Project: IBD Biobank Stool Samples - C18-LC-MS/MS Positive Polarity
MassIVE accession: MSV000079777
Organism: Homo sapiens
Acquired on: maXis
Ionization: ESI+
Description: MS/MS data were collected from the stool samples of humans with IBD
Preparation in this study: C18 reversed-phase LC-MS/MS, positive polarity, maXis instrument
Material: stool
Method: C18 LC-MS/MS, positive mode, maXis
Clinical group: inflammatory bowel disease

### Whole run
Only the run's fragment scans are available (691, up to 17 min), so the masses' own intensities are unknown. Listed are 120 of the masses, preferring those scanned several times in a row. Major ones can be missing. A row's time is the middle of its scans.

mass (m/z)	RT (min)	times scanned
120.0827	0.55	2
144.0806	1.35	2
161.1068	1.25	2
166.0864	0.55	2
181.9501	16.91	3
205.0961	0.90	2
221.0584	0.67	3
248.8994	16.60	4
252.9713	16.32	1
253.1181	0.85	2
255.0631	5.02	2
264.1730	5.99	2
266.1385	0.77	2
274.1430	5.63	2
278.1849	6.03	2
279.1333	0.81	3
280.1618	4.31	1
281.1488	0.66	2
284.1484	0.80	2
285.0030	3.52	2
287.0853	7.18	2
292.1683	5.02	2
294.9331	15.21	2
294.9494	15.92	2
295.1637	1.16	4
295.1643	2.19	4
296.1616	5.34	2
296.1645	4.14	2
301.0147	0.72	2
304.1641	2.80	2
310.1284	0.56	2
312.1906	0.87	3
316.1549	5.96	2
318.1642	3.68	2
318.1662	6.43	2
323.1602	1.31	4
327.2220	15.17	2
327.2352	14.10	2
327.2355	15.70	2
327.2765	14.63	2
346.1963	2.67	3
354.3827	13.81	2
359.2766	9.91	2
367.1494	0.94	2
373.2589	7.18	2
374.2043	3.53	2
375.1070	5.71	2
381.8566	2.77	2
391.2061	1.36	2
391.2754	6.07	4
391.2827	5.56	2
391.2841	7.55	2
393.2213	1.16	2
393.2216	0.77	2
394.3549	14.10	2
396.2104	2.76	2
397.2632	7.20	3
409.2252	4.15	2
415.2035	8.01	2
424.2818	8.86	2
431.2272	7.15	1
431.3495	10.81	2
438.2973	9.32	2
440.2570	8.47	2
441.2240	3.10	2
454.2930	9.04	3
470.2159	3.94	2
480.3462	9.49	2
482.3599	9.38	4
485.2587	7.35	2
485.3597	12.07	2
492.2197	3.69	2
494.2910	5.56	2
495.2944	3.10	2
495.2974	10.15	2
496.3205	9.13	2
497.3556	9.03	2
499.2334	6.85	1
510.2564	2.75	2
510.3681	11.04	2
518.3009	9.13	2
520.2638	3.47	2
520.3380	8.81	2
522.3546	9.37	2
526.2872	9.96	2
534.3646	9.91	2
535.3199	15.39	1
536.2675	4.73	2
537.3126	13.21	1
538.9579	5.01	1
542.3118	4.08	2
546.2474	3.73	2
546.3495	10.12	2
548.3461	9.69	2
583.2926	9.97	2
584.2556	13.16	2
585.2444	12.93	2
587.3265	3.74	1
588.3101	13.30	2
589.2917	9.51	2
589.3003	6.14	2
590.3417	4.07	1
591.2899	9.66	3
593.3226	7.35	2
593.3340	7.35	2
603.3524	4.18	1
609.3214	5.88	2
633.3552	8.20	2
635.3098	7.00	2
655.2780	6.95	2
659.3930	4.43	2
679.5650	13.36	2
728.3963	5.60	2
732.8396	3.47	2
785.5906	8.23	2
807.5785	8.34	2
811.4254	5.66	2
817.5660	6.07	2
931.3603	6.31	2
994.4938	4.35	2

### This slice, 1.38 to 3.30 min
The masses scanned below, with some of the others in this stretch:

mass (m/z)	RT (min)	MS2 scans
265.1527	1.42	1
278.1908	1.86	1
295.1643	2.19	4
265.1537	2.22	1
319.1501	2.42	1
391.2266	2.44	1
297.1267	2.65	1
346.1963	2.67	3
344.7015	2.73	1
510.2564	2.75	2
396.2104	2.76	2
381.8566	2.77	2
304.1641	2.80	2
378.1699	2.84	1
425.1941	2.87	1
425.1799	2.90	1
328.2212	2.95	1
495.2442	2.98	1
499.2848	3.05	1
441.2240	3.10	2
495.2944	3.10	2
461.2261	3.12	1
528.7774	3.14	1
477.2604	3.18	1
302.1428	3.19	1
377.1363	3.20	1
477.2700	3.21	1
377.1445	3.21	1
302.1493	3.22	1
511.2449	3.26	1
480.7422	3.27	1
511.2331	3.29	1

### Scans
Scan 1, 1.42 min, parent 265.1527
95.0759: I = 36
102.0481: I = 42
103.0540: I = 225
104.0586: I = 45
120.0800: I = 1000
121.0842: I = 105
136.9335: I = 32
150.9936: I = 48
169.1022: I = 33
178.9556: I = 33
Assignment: C14H21N2O3+; most likely C14H20N2O3 as [M+H]+. No structure assigned. Estimated probability 0.87. Class: Carboxylic acids and derivatives.
Fragment ions:
103.0540 C8H7+
120.0800 C8H10N+

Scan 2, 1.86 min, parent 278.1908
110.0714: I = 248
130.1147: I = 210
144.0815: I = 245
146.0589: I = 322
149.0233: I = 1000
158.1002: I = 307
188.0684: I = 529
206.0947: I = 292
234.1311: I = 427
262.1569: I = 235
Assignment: No annotation.

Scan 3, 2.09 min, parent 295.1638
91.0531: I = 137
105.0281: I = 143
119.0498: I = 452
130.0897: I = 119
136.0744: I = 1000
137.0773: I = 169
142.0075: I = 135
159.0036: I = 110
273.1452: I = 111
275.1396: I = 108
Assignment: Tentative composition C15H23N2O4+. Estimated probability 0.69.
Fragment ions:
91.0531 C7H7+
105.0281 C2H5N2O3+
136.0744 C8H10NO+

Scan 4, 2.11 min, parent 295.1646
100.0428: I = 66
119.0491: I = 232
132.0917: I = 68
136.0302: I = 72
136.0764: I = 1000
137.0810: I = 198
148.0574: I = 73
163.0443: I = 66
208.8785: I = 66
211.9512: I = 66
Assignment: C15H23N2O4+; most likely C15H22N2O4 as [M+H]+. No structure assigned.

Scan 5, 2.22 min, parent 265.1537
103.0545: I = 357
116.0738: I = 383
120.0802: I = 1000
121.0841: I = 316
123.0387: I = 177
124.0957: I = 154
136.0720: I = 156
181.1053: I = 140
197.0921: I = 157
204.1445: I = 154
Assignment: Tentative composition C14H21N2O3+. Some main peaks are unassigned, so the spectrum may be mixed.

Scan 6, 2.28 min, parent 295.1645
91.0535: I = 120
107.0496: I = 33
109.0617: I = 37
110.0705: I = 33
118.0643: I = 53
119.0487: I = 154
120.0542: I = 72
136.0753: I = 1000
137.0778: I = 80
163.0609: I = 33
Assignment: [M+H]+ of C15H22N2O4. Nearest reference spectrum H-Tyr-Leu-OH, CC(C)CC(NC(=O)C(N)Cc1ccc(O)cc1)C(=O)O; the fit is partial, so an isomer is as likely. Alternative with the same formula: H-Tyr-Ile-OH (CCC(C)C(NC(=O)C(N)Cc1ccc(O)cc1)C(=O)O). Belongs to Organic acids and derivatives / Carboxylic acids and derivatives.
Fragment ions:
91.0535 C7H7+
119.0487 C8H7O+
136.0753 C8H10NO+

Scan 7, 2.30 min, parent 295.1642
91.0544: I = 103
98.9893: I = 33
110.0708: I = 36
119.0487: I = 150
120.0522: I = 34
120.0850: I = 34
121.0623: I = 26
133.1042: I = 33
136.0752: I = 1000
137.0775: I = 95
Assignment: C15H23N2O4+; most likely C15H22N2O4 as [M+H]+. No structure assigned. This scan alone may not settle the call. Estimated probability 0.75.
Fragment ions:
91.0544 C7H7+
119.0487 C8H7O+
136.0752 C8H10NO+

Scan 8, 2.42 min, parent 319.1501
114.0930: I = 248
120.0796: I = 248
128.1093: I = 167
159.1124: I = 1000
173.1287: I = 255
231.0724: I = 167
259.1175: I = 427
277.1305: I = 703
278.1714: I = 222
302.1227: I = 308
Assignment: Mass differences fit NH3 to 302.1227. Low-mass fragments fit 120.0796 C8H10N+. Commonly read as 120.0796 (phenylalanine immonium), though other structures fit.

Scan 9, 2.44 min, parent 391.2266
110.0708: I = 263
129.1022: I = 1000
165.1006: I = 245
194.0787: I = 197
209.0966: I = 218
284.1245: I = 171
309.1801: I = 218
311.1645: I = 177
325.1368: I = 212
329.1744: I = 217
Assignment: Low-mass fragments fit 129.1022 C6H13N2O+.

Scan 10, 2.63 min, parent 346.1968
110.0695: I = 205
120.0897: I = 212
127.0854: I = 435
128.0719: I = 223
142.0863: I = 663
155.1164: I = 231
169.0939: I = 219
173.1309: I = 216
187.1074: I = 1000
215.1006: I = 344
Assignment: Low-mass fragments fit 142.0863 C7H12NO2+. Formula candidates: C15H28N3O6+ 0.13.

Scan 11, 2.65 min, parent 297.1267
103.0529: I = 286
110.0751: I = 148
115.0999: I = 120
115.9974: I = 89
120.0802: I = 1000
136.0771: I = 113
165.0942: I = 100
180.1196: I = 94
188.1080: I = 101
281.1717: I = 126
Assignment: Tentative composition C14H21N2O3S+. Estimated probability 0.52.
Fragment ions:
103.0529 C8H7+
120.0802 C8H10N+
136.0771 C5H14NOS+
165.0942 C7H17O2S+
188.1080 C9H18NOS+

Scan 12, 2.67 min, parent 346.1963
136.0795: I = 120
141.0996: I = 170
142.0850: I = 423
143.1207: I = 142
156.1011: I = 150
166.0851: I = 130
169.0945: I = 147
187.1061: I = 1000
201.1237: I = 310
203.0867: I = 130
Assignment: Formula candidates: C15H28N3O6+ 0.11.

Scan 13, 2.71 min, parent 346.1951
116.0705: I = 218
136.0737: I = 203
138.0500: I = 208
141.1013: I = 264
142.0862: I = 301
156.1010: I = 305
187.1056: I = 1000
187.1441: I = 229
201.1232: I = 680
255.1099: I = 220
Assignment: Low-mass fragments fit 142.0862 C7H12NO2+, 116.0705 C5H10NO2+.

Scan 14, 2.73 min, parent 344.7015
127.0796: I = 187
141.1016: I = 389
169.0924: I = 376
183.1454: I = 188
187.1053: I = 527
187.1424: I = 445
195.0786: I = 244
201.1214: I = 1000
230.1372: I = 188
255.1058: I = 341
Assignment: Unknown.

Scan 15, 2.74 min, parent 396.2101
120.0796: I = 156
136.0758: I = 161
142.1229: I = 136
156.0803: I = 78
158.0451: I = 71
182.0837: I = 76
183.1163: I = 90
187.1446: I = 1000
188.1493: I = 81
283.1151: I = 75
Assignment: Low-mass fragments fit 156.0803 C11H10N+, 142.1229 C8H16NO+, 136.0758 C8H10NO+. Commonly read as 136.0758 (tyrosine immonium), though other structures fit.

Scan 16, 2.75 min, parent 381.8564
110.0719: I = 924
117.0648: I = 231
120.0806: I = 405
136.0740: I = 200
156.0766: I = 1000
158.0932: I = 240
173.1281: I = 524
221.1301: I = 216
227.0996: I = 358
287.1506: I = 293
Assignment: Low-mass fragments fit 120.0806 C8H10N+, 117.0648 C4H9N2O2+. Commonly read as 120.0806 (phenylalanine immonium), though other structures fit.

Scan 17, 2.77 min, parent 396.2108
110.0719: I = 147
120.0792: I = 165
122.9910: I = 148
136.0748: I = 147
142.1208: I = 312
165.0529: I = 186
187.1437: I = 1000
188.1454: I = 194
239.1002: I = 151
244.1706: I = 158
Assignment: Unknown.

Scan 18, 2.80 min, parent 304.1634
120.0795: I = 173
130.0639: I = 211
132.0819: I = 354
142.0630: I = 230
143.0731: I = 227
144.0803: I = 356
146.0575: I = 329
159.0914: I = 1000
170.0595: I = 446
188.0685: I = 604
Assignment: C16H22N3O3+; most likely C16H21N3O3 as [M+H]+. No structure assigned. Estimated probability 0.77. Class: Carboxylic acids and derivatives.
Candidates for C16H21N3O3 [M+H]+, with the chance of each:
0.10 tryptophylvaline, CC(C)C(NC(=O)C(N)Cc1c[nH]c2ccccc12)C(=O)O
0.06 Val-trp, CC(C)C(N)C(=O)NC(Cc1c[nH]c2ccccc12)C(=O)O
0.06 2-(2-aminopentanoylamino)-3-(1H-indol-3-yl)propanoic acid, CCCC(N)C(=O)NC(Cc1c[nH]c2ccccc12)C(=O)O
0.78 not listed
Fragment ions:
120.0795 C8H10N+
130.0639 C9H8N+
143.0731 C10H9N+•
144.0803 C10H10N+
159.0914 C10H11N2+
170.0595 C11H8NO+
188.0685 C11H10NO2+

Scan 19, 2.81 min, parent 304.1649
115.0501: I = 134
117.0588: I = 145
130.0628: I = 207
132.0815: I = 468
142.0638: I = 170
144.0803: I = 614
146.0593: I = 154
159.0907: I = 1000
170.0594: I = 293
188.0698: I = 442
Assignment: Tentatively tryptophylvaline, CC(C)C(NC(=O)C(N)Cc1c[nH]c2ccccc12)C(=O)O or a related isomer (C16H21N3O3, [M+H]+). Estimated probability 0.68. Class: Carboxylic acids and derivatives.
Fragment ions:
115.0501 C4H7N2O2+
142.0638 C10H8N+
144.0803 C10H10N+
146.0593 C9H8NO+
159.0907 C10H11N2+
170.0594 C11H8NO+
188.0698 C11H10NO2+

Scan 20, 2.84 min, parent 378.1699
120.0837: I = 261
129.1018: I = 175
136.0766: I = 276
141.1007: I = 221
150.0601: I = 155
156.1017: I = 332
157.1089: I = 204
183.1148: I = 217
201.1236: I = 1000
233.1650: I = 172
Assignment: Low-mass fragments fit 156.1017 C8H14NO2+.

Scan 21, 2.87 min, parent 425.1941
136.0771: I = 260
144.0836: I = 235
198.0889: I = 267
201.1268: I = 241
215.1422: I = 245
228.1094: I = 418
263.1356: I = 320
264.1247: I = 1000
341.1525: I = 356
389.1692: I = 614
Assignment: Not annotated.

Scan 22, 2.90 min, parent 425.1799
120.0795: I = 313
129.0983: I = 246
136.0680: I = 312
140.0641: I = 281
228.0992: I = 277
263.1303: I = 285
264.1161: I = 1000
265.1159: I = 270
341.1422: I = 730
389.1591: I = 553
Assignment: Mass differences fit 2 H2O to 389.1591.

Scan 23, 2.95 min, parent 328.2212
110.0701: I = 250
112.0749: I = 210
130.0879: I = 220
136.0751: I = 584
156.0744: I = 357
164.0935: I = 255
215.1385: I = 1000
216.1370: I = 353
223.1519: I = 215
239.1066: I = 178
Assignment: Tentative composition C16H30N3O4+. This spectrum alone may not be enough to confirm it. Estimated probability 0.68.
Fragment ions:
110.0701 C5H8N3+
112.0749 C6H10NO+
136.0751 C8H10NO+
164.0935 C9H12N2O+•
215.1385 C10H19N2O3+
216.1370 C14H18NO+

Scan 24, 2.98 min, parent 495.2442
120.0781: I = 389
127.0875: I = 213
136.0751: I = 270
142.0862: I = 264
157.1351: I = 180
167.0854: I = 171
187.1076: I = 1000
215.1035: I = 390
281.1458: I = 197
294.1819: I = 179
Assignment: Low-mass fragments fit 142.0862 C7H12NO2+.

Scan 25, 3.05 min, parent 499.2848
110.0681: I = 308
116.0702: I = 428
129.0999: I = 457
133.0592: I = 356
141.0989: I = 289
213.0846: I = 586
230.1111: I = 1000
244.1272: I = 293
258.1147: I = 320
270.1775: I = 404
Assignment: Low-mass fragments fit 116.0702 C5H10NO2+.

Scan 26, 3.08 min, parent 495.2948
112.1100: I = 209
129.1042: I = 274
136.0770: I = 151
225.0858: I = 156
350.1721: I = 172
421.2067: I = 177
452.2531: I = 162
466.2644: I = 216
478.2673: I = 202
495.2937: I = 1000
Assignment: C28H39N4O4+; most likely C28H38N4O4 as [M+H]+. No structure assigned. This scan alone may not settle the call. Estimated probability 0.88.
Fragment ions:
225.0858 C10H13N2O4+
350.1721 C22H24NO3+
421.2067 C25H29N2O4+ loss of C3H10N2
452.2531 C26H34N3O4+ loss of C2H5N
466.2644 C27H36N3O4+ loss of CH3N
478.2673 C28H36N3O4+ loss of NH3
495.2937 precursor

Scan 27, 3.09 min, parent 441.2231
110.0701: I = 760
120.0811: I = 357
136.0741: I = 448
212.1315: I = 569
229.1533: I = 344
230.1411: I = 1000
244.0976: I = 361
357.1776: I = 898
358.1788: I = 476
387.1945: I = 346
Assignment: Low-mass fragments fit 120.0811 C8H10N+, 110.0701 C5H8N3+. Commonly read as 120.0811 (phenylalanine immonium), 110.0701 (histidine immonium), though other structures fit.

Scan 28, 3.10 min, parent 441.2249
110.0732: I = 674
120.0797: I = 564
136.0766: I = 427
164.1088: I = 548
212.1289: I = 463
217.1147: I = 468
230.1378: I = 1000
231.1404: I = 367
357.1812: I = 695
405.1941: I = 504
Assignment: Low-mass fragments fit 120.0797 C8H10N+. Commonly read as 120.0797 (phenylalanine immonium), though other structures fit.

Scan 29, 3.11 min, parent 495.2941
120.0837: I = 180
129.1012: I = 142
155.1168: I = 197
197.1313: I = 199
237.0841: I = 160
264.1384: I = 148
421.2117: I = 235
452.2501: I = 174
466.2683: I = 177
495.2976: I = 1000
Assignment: C28H39N4O4+; most likely C28H38N4O4 as [M+H]+. No structure assigned. This scan alone may not settle the call. Estimated probability 0.87.
Fragment ions:
129.1012 C6H13N2O+
155.1168 C8H15N2O+
197.1313 C15H17+
237.0841 C11H13N2O4+
264.1384 C18H18NO+
421.2117 C25H29N2O4+ loss of C3H10N2
452.2501 C26H34N3O4+ loss of C2H5N
466.2683 C27H36N3O4+ loss of CH3N
495.2976 precursor

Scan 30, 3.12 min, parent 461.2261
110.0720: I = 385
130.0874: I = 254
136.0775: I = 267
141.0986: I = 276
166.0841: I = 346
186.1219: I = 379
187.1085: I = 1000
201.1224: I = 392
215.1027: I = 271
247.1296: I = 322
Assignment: Tentative composition C19H33N4O9+. This scan alone may not settle the call. Estimated probability 0.63.
Fragment ions:
186.1219 C8H16N3O2+
187.1085 C11H13N3+•
201.1224 C9H17N2O3+
215.1027 C9H15N2O4+
247.1296 C13H17N3O2+•

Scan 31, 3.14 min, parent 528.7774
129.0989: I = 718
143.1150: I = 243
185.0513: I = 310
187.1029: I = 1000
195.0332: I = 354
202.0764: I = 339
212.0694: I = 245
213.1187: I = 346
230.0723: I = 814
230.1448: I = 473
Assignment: No annotation.

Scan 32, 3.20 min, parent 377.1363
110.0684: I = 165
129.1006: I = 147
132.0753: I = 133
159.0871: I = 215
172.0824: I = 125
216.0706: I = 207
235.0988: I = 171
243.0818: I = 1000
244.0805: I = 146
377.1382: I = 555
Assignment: No annotation.

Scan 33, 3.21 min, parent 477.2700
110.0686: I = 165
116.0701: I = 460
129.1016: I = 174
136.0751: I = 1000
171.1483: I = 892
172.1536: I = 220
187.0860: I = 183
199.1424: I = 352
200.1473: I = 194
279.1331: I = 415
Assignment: Tentative composition C24H37N4O6+. Estimated probability 0.59.
Candidates for C24H36N4O6 [M+H]+, with the chance of each:
0.05 CC(C)C(N)C(=O)NC(C(=O)NC(Cc1ccc(O)cc1)C(=O)N1CCCC1C(=O)O)C(C)C (in silico)
0.04 CCC(N)C(=O)NC(CC(C)C)C(=O)NC(Cc1ccc(O)cc1)C(=O)N1CCCC1C(=O)O (in silico)
0.03 CCC(C)C(N)C(=O)NC(C)(C)C(=O)NC(Cc1ccc(O)cc1)C(=O)N1CCCC1C(=O)O (in silico)
0.88 not listed
Fragment ions:
116.0701 C5H10NO2+
129.1016 C6H13N2O+
136.0751 C8H10NO+
171.1483 C9H19N2O+
187.0860 C11H11N2O+
199.1424 C10H19N2O2+
279.1331 C14H19N2O4+

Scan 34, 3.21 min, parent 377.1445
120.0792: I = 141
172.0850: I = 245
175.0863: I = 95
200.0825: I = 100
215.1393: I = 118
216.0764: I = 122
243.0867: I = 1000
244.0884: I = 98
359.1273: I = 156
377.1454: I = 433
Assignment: Likely Riboflavin, Cc1cc2nc3c(=O)[nH]c(=O)nc-3n(CC(O)C(O)C(O)CO)c2cc1C (C17H20N4O6, [M+H]+). Estimated probability 0.78. Class: Pteridines and derivatives.
Candidates for C17H20N4O6 [M+H]+, with the chance of each:
0.78 Riboflavin, Cc1cc2nc3c(=O)[nH]c(=O)nc-3n(CC(O)C(O)C(O)CO)c2cc1C
0.04 Cc1cc2nc3[nH]c(=O)n(CC(O)C(O)C(O)CO)c(=O)c3nc2cc1C
0.04 Cc1cc2nc(-c3nnco3)c(=O)n(CC(O)C(O)C(O)CO)c2cc1C
0.03 Cc1cccc2c1nc1c(=O)n(C)c(=O)nc-1n2CC(O)C(O)C(O)CO
0.11 not listed
Fragment ions:
120.0792 C8H10N+
172.0850 C10H10N3+
175.0863 C10H11N2O+
200.0825 C13H12O2+•
216.0764 C11H10N3O2+
377.1454 precursor

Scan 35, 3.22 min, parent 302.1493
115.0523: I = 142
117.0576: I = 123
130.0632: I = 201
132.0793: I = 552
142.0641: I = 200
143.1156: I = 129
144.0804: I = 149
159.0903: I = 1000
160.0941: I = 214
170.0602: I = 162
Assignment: [M+H]+ of C16H19N3O3; probably trp-pro, NC(Cc1c[nH]c2ccccc12)C(=O)N1CCCC1C(=O)O or a near isomer. Estimated probability 0.80. Class: Carboxylic acids and derivatives.
Fragment ions:
117.0576 C8H7N+•
130.0632 C9H8N+
132.0793 C9H10N+
142.0641 C10H8N+
144.0804 C10H10N+
159.0903 C10H11N2+
170.0602 C11H8NO+

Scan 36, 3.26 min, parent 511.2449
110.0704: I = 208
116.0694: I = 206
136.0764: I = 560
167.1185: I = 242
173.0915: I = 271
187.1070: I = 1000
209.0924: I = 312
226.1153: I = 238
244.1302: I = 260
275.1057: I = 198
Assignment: Low-mass fragments fit 116.0694 C5H10NO2+.

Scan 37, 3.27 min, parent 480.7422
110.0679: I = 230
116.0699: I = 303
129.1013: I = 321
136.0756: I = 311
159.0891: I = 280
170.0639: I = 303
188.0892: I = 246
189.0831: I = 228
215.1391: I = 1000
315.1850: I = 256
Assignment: Low-mass fragments fit 136.0756 C8H10NO+, 116.0699 C5H10NO2+. Commonly read as 136.0756 (tyrosine immonium), though other structures fit.

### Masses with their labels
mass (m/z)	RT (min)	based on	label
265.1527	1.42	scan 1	probably C14H20N2O3 [M+H]+
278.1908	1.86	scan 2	unassigned
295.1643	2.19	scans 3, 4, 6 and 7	tentatively H-Tyr-Leu-OH or an isomer, C15H22N2O4 [M+H]+
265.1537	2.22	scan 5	tentatively C14H21N2O3+ (the spectrum may be mixed)
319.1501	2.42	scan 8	unassigned
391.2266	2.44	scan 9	unassigned
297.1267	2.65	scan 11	tentatively C14H21N2O3S+
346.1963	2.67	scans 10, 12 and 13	unassigned
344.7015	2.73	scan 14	unassigned
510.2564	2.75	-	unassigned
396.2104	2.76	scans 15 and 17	unassigned
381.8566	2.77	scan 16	unassigned
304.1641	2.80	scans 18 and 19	tentatively tryptophylvaline or an isomer, C16H21N3O3 [M+H]+
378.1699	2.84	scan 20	unassigned
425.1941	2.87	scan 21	unassigned
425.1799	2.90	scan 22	unassigned
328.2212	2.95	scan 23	tentatively C16H30N3O4+
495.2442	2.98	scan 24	unassigned
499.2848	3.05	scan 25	unassigned
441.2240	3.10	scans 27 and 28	unassigned
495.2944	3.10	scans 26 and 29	probably C28H38N4O4 [M+H]+
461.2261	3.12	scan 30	tentatively C19H33N4O9+
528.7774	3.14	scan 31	unassigned
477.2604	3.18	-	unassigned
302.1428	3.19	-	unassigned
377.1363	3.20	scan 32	unassigned
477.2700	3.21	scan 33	tentatively C24H37N4O6+
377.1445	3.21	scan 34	likely Riboflavin, C17H20N4O6 [M+H]+
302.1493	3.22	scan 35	likely trp-pro or an isomer, C16H19N3O3 [M+H]+
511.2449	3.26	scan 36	unassigned
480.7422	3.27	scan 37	unassigned
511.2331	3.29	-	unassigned